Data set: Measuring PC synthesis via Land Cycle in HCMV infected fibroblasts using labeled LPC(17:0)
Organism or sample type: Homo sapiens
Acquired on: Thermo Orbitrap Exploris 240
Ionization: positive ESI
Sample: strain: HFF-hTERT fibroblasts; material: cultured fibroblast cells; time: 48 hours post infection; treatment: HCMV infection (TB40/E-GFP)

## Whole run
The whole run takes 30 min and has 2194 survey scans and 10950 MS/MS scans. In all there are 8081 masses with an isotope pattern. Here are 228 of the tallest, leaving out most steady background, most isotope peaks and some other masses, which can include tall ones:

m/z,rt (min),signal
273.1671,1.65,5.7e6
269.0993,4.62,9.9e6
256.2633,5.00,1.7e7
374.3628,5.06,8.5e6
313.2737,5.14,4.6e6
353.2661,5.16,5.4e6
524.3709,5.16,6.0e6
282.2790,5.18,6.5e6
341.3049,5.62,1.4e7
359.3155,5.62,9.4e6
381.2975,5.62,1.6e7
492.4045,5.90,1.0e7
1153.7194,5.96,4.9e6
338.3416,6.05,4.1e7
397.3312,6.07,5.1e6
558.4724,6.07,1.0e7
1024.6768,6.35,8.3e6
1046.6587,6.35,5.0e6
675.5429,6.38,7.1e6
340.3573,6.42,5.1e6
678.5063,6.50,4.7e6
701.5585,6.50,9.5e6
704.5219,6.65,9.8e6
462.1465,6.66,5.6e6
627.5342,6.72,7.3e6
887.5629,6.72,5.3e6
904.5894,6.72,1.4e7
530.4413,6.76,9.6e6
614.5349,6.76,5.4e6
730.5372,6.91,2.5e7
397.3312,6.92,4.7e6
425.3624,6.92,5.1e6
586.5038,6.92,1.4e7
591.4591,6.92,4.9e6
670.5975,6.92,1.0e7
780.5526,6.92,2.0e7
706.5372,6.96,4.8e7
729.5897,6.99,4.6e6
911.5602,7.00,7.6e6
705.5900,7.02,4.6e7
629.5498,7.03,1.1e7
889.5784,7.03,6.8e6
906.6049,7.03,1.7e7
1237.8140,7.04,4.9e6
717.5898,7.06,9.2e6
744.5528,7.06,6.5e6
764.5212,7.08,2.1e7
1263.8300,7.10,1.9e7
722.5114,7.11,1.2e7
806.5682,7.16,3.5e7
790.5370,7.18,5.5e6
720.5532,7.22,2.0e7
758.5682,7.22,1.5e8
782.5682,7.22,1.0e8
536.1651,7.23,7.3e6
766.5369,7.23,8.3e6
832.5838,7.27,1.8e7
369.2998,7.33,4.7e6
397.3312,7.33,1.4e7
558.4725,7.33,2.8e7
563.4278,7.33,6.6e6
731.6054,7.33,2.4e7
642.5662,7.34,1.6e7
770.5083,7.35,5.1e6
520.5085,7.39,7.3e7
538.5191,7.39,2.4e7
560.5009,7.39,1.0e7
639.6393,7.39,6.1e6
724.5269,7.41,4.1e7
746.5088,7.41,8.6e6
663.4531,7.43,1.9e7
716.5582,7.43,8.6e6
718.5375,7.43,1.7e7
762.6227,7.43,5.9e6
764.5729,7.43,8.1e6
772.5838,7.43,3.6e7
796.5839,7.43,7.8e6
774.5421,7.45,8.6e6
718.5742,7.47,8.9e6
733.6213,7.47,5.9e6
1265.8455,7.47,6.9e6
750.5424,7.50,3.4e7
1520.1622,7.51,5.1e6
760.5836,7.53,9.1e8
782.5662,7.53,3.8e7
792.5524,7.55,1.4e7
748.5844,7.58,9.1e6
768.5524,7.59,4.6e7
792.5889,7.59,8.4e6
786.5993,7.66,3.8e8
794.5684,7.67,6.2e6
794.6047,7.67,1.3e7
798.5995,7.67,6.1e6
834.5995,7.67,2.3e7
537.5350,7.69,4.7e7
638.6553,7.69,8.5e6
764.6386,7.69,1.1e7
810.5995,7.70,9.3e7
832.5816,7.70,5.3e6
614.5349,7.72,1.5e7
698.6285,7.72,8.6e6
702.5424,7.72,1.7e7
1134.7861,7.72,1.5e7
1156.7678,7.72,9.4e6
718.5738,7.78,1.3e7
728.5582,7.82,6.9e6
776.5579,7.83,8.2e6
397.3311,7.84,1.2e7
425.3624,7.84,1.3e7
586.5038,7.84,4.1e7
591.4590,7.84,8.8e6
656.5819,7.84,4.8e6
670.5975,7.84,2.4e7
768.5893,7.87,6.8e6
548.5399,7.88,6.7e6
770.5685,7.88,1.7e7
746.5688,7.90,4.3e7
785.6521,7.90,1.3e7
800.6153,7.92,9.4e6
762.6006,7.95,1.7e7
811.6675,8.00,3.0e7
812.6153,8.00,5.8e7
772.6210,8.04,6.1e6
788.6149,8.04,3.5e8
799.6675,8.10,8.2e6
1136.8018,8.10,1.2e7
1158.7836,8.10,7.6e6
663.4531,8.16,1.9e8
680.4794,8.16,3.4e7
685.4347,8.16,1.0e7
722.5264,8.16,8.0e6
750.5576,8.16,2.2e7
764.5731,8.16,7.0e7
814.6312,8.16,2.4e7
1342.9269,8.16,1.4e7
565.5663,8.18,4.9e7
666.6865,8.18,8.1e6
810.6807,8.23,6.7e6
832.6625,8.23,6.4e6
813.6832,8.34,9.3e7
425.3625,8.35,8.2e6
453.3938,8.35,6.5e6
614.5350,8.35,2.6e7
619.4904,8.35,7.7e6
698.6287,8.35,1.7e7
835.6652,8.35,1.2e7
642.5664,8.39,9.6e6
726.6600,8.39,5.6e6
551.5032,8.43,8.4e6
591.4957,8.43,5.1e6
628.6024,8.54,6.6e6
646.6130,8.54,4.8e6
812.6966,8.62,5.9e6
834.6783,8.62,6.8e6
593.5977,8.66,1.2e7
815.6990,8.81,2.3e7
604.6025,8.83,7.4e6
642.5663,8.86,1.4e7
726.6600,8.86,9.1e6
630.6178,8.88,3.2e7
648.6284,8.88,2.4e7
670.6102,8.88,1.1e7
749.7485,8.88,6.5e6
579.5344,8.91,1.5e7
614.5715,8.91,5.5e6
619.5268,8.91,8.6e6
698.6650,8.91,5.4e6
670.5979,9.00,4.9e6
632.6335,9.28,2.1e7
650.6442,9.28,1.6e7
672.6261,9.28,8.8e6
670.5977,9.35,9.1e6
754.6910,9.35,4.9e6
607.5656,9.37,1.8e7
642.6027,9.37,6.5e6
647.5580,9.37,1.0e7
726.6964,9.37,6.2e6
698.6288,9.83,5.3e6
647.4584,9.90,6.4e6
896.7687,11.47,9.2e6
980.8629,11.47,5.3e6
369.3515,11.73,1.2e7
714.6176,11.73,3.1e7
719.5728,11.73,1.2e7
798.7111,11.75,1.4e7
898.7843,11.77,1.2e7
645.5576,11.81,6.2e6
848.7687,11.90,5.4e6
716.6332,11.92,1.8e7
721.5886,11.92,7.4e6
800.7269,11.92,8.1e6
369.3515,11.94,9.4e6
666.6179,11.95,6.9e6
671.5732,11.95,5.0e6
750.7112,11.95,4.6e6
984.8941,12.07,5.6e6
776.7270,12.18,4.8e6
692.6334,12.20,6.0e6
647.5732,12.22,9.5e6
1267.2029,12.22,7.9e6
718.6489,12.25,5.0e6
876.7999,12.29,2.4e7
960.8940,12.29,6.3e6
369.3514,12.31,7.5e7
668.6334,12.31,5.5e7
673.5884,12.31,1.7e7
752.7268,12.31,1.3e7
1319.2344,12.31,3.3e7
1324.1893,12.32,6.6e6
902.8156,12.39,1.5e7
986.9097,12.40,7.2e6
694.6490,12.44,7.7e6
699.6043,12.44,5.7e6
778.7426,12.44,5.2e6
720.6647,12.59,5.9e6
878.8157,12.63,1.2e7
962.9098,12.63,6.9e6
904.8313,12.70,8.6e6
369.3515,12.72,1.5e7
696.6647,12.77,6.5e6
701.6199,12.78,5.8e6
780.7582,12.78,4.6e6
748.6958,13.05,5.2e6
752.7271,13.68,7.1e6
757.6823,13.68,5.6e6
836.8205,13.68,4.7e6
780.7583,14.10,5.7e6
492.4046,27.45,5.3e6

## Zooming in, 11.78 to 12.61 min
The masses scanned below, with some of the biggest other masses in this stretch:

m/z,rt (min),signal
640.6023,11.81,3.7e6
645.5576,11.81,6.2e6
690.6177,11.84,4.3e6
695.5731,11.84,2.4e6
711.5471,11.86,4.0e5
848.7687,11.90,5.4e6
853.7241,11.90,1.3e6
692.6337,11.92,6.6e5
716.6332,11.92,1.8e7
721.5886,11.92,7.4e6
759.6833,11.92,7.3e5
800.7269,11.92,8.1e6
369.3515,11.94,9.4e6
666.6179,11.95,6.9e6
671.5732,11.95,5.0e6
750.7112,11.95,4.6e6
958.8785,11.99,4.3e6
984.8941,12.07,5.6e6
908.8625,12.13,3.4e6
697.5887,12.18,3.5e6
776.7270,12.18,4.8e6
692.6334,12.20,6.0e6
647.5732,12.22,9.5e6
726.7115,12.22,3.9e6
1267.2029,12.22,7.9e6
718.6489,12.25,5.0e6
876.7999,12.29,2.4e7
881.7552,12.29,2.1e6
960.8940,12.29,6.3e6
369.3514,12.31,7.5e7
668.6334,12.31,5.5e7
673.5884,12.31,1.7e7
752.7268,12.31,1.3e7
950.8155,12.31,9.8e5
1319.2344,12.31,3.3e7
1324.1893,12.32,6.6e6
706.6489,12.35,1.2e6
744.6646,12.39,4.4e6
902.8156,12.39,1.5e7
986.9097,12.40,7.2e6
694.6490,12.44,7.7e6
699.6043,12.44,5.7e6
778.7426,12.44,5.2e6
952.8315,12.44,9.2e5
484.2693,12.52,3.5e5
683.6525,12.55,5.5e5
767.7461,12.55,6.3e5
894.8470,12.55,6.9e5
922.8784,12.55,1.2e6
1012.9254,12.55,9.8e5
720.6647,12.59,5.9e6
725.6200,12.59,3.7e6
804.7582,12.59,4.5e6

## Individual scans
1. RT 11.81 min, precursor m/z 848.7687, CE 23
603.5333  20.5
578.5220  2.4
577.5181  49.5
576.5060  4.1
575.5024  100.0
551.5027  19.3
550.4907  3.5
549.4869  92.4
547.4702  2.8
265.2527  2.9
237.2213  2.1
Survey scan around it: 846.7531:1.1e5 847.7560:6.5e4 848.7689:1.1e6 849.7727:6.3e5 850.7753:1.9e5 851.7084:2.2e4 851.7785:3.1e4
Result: [M+NH4]+ of TG 50:2, C53H98O6 (rule-based lipid annotation).
Peak formulas, by exact mass:
603.5333 C39H71O4+
577.5181 C37H69O4+
575.5024 C37H67O4+
551.5027 C35H67O4+
549.4869 C35H65O4+

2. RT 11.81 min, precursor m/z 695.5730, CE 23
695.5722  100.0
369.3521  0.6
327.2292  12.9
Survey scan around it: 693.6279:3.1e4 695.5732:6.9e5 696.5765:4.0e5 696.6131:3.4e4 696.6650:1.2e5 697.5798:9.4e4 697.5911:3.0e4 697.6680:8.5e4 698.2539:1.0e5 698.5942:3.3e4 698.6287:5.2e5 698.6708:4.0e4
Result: A weak lead: CE 20:4, C47H76O2, [M+Na]+. Another ion of the same compound would help confirm this. Confidence 0.53.
Peak formulas, by exact mass:
695.5722 precursor
369.3521 C27H45+
327.2292 C20H32NaO2+

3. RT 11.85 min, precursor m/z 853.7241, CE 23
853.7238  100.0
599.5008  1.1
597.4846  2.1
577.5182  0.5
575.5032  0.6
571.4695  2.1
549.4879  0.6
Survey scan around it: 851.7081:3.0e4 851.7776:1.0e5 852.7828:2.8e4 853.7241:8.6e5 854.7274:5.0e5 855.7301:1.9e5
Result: Comes out with scan 1, and together they fit one molecule, C53H98O6, as [M+NH4]+ there and [M+Na]+ here. That would make the ion C53H98NaO6+.
Peak formulas, by exact mass:
853.7238 precursor
599.5008 C37H68NaO4+
597.4846 C37H66NaO4+
575.5032 C37H67O4+
571.4695 C35H64NaO4+
549.4879 C35H65O4+

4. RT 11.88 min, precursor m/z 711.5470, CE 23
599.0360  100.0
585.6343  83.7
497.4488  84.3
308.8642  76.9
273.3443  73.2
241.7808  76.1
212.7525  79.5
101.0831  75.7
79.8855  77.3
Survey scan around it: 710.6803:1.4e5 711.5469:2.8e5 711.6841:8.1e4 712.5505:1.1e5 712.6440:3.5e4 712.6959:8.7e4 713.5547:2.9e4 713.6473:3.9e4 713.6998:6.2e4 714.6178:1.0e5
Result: Elutes with scan 2, and the two masses fit one molecule, C47H76O2, as [M+Na]+ there and [M+K]+ here. So this ion is probably C47H76KO2+.

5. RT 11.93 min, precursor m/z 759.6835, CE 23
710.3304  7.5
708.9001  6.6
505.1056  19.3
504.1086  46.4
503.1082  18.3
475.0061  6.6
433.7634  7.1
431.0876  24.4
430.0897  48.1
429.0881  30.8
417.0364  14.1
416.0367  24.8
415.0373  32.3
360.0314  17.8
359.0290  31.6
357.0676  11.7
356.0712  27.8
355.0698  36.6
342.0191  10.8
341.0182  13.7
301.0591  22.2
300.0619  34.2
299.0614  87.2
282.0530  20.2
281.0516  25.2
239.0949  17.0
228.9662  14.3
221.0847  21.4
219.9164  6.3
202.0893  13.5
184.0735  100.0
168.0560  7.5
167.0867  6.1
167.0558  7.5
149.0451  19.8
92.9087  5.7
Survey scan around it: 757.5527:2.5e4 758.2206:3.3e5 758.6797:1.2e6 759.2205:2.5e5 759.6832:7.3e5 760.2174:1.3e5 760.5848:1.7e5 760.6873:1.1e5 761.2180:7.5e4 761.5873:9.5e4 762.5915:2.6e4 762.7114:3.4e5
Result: No confident match or formula.

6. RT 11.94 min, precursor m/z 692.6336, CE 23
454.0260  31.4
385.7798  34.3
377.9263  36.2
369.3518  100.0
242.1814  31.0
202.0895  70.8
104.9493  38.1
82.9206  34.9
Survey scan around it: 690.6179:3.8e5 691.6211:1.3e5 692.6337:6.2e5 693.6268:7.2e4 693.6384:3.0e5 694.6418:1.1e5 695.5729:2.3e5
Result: [M+NH4]+ of CE 20:3, C47H78O2 (rule-based lipid annotation).
Peak formulas, by exact mass:
369.3518 C27H45+

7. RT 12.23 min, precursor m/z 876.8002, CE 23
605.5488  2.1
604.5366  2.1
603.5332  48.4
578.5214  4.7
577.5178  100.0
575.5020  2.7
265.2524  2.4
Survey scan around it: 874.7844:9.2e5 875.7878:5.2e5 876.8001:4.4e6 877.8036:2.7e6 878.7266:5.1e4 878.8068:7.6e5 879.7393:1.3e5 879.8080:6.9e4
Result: triacylglycerol; TG 52:2; C55H102O6; [M+NH4]+.
Peak formulas, by exact mass:
603.5332 C39H71O4+
577.5178 C37H69O4+

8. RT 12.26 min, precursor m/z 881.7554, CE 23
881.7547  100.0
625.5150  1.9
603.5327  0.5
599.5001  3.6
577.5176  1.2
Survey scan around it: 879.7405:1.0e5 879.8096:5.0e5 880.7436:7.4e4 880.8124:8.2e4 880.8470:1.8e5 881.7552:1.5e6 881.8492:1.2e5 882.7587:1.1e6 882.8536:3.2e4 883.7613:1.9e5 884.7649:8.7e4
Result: Comes out with scan 7, and the two masses fit one molecule, C55H102O6, as [M+NH4]+ there and [M+Na]+ here. That would make the ion C55H102NaO6+.
Peak formulas, by exact mass:
881.7547 precursor
625.5150 C39H70NaO4+
599.5001 C37H68NaO4+

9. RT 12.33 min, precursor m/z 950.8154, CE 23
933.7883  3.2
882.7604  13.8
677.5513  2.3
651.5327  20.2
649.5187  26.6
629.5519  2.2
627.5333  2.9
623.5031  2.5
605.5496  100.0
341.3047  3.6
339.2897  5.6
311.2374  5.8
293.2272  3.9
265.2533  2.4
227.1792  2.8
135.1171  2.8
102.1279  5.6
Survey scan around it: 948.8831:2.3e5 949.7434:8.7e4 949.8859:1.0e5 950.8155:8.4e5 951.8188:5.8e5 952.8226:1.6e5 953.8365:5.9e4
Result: [M+NH4]+ of TG 58:7, C61H104O6 (rule-based lipid annotation).
Peak formulas, by exact mass:
651.5327 C43H71O4+
649.5187 C43H69O4+
605.5496 C39H73O4+
339.2897 C21H39O3+
311.2374 C22H31O+
102.1279 C6H16N+

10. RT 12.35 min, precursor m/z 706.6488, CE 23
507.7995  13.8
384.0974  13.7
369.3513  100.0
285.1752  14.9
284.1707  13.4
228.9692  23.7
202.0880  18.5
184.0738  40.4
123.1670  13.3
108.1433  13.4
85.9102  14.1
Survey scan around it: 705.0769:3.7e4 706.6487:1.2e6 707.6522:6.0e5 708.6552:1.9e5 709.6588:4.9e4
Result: Fragments are those of a cholesteryl ester. Mass fits CE 21:3, C48H80O2, as [M+NH4]+. Double-bond position and branching are not determined.
Peak formulas, by exact mass:
369.3513 C27H45+

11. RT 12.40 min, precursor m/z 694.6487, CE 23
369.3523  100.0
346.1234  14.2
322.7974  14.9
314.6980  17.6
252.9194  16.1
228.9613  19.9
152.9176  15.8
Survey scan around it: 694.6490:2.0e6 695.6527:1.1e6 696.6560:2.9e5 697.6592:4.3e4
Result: Lipid: CE 20:2 (C47H80O2, [M+NH4]+).
Peak formulas, by exact mass:
369.3523 C27H45+

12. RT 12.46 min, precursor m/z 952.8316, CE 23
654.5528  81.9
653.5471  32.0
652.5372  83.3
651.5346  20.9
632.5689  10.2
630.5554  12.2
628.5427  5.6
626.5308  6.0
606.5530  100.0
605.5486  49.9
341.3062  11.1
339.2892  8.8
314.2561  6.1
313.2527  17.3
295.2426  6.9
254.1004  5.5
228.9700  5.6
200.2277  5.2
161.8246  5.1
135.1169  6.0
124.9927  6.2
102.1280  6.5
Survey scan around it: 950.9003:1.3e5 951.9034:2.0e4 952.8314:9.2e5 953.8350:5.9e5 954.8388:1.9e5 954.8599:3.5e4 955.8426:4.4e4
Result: triacylglycerol; TG 58:6; C61H106O6; [M+NH4]+.
Peak formulas, by exact mass:
651.5346 C43H71O4+
605.5486 C39H73O4+
339.2892 C21H39O3+
313.2527 C22H33O+
295.2426 C22H31+
135.1169 C10H15+
102.1280 C6H16N+

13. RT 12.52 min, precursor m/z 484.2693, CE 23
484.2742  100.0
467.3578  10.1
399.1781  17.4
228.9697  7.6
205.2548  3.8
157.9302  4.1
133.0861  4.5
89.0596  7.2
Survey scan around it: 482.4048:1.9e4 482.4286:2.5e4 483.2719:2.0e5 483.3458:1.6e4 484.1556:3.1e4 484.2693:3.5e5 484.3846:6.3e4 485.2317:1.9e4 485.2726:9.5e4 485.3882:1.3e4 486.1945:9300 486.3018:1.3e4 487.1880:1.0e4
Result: Unknown.

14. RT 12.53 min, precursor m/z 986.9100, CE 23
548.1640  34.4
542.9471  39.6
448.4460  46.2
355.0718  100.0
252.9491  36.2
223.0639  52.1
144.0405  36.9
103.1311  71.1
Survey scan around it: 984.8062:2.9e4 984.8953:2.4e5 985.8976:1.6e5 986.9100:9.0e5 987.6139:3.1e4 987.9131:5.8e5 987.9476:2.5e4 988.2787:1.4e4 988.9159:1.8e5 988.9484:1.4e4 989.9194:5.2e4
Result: Best ion formula, uncertain: C63H120NO6+. Some main peaks are unassigned, so the spectrum may be mixed.

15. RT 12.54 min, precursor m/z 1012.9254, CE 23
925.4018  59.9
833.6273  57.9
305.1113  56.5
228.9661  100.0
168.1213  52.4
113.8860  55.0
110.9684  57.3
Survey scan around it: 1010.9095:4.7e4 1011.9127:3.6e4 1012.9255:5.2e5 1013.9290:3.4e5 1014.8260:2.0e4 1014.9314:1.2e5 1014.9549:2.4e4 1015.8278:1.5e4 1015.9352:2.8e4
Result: Best ion formula, uncertain: C65H122NO6+. Some main peaks are unassigned, so the spectrum may be mixed.

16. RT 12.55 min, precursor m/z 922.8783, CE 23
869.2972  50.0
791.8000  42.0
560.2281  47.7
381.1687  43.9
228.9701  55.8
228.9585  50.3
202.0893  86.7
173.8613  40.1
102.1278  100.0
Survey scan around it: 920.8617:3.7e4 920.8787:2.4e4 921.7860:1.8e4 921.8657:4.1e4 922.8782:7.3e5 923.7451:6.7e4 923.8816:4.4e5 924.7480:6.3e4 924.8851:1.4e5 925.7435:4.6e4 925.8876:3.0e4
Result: Best ion formula, uncertain: C58H116NO6+.

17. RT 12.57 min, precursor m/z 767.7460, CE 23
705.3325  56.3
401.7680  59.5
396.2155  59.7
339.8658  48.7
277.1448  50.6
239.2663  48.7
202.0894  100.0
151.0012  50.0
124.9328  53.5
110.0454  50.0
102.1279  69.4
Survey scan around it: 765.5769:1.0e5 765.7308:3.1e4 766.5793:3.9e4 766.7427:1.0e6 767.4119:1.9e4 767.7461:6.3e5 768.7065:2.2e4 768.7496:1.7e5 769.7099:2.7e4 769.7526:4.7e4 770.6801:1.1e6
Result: Best ion formula, uncertain: C52H96NO2+. The selected precursor is its M+1 isotope peak.

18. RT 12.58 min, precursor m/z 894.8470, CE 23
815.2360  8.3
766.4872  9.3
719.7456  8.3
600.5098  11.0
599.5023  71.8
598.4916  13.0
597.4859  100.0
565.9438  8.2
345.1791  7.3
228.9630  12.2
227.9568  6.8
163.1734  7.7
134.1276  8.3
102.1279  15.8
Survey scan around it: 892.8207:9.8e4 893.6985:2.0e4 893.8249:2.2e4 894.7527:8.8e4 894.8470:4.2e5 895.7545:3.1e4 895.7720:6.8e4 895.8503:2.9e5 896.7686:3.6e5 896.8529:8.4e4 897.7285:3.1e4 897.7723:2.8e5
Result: Best ion formula, uncertain: C56H112NO6+. Some main peaks are unassigned, so the spectrum may be mixed.

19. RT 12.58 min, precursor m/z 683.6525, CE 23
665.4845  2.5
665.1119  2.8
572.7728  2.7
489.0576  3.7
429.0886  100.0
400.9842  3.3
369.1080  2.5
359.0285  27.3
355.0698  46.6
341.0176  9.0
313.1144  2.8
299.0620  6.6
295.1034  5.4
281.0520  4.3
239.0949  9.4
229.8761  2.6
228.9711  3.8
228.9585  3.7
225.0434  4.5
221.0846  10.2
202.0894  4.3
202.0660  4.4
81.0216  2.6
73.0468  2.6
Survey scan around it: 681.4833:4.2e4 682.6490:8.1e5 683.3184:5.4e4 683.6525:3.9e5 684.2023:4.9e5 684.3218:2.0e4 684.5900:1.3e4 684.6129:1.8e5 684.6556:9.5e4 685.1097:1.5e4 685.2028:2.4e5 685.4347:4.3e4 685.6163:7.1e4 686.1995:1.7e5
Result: Reads as siloxane background ion. Confidence 0.95. The spectrum may be mixed.

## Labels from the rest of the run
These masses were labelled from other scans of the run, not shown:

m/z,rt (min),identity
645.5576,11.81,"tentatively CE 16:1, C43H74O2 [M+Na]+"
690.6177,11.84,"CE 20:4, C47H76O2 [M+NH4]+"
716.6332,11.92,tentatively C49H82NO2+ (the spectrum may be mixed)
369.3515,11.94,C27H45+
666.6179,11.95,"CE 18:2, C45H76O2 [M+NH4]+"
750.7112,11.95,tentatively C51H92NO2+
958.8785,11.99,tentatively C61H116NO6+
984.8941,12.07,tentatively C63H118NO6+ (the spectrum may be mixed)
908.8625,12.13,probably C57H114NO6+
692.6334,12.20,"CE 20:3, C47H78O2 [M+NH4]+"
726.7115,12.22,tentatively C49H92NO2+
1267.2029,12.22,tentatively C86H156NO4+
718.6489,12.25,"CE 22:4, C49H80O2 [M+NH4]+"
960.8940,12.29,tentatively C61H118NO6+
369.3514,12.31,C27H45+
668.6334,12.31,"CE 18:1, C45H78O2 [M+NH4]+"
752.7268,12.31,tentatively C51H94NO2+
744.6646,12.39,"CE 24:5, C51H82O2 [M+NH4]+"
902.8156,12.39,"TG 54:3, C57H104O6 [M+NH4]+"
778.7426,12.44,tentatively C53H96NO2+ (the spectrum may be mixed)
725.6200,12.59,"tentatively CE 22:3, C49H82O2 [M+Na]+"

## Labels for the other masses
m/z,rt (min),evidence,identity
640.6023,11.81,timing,probably [M+NH4]+ of the molecule that gives 645.5576 (tentatively CE 16:1)
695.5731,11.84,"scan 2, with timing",probably [M+Na]+ of the molecule that gives 690.6177 (CE 20:4)
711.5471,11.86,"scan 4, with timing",probably [M+K]+ of the molecule that gives 690.6177 (CE 20:4)
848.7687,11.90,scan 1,"TG 50:2, C53H98O6 [M+NH4]+"
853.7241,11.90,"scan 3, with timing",probably [M+Na]+ of the molecule that gives 848.7687 (TG 50:2)
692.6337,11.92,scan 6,"CE 20:3, C47H78O2 [M+NH4]+"
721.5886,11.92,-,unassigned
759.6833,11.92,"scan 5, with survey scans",probably an isotope peak of 758.6799
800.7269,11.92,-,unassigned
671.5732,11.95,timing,probably [M+Na]+ of the molecule that gives 666.6179 (CE 18:2)
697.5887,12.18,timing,probably [M+Na]+ of the molecule that gives 692.6334 (CE 20:3)
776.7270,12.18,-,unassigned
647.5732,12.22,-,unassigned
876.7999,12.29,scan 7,"TG 52:2, C55H102O6 [M+NH4]+"
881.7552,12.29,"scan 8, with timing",probably [M+Na]+ of the molecule that gives 876.7999 (TG 52:2)
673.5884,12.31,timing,probably [M+Na]+ of the molecule that gives 668.6334 (CE 18:1)
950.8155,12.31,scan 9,"TG 58:7, C61H104O6 [M+NH4]+"
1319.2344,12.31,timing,probably [2M+NH4]+ of the molecule that gives 668.6334 (CE 18:1)
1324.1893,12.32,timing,probably [2M+Na]+ of the molecule that gives 668.6334 (CE 18:1)
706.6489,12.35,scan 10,"CE 21:3, C48H80O2 [M+NH4]+"
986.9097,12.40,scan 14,tentatively C63H120NO6+ (the spectrum may be mixed)
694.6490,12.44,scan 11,"CE 20:2, C47H80O2 [M+NH4]+"
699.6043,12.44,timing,probably [M+Na]+ of the molecule that gives 694.6490 (CE 20:2)
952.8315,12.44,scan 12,"TG 58:6, C61H106O6 [M+NH4]+"
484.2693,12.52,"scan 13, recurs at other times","unassigned (perhaps background, or a peak's tail)"
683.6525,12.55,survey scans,probably an isotope peak of 682.6491
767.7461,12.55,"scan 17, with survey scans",probably an isotope peak of 766.7429
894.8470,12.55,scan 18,tentatively C56H112NO6+ (the spectrum may be mixed)
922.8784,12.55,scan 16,tentatively C58H116NO6+
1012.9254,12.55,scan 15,tentatively C65H122NO6+ (the spectrum may be mixed)
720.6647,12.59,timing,probably [M+NH4]+ of the molecule that gives 725.6200 (tentatively CE 22:3)
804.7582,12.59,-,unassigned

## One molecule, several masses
- At 11.81 min, 2 masses probably come from one molecule, tentatively CE 16:1 (C43H74O2): 645.5576 [M+Na]+ and 640.6023 [M+NH4]+.
- At 11.84 min, 3 masses probably come from one molecule, CE 20:4 (C47H76O2): 690.6177 [M+NH4]+, 695.5731 [M+Na]+ and 711.5471 [M+K]+.
- At 11.90 min, 2 masses probably come from one molecule, TG 50:2 (C53H98O6): 848.7687 [M+NH4]+ and 853.7241 [M+Na]+.
- At 11.95 min, 2 masses probably come from one molecule, CE 18:2 (C45H76O2): 666.6179 [M+NH4]+ and 671.5732 [M+Na]+.
- At 12.20 min, 2 masses probably come from one molecule, CE 20:3 (C47H78O2): 692.6334 [M+NH4]+ and 697.5887 [M+Na]+.
- At 12.29 min, 2 masses probably come from one molecule, TG 52:2 (C55H102O6): 876.7999 [M+NH4]+ and 881.7552 [M+Na]+.
- At 12.31 min, 4 masses probably come from one molecule, CE 18:1 (C45H78O2): 668.6334 [M+NH4]+, 673.5884 [M+Na]+, 1324.1893 [2M+Na]+ and 1319.2344 [2M+NH4]+.
- At 12.44 min, 2 masses probably come from one molecule, CE 20:2 (C47H80O2): 694.6490 [M+NH4]+ and 699.6043 [M+Na]+.
- At 12.59 min, 2 masses probably come from one molecule, tentatively CE 22:3 (C49H82O2): 725.6200 [M+Na]+ and 720.6647 [M+NH4]+.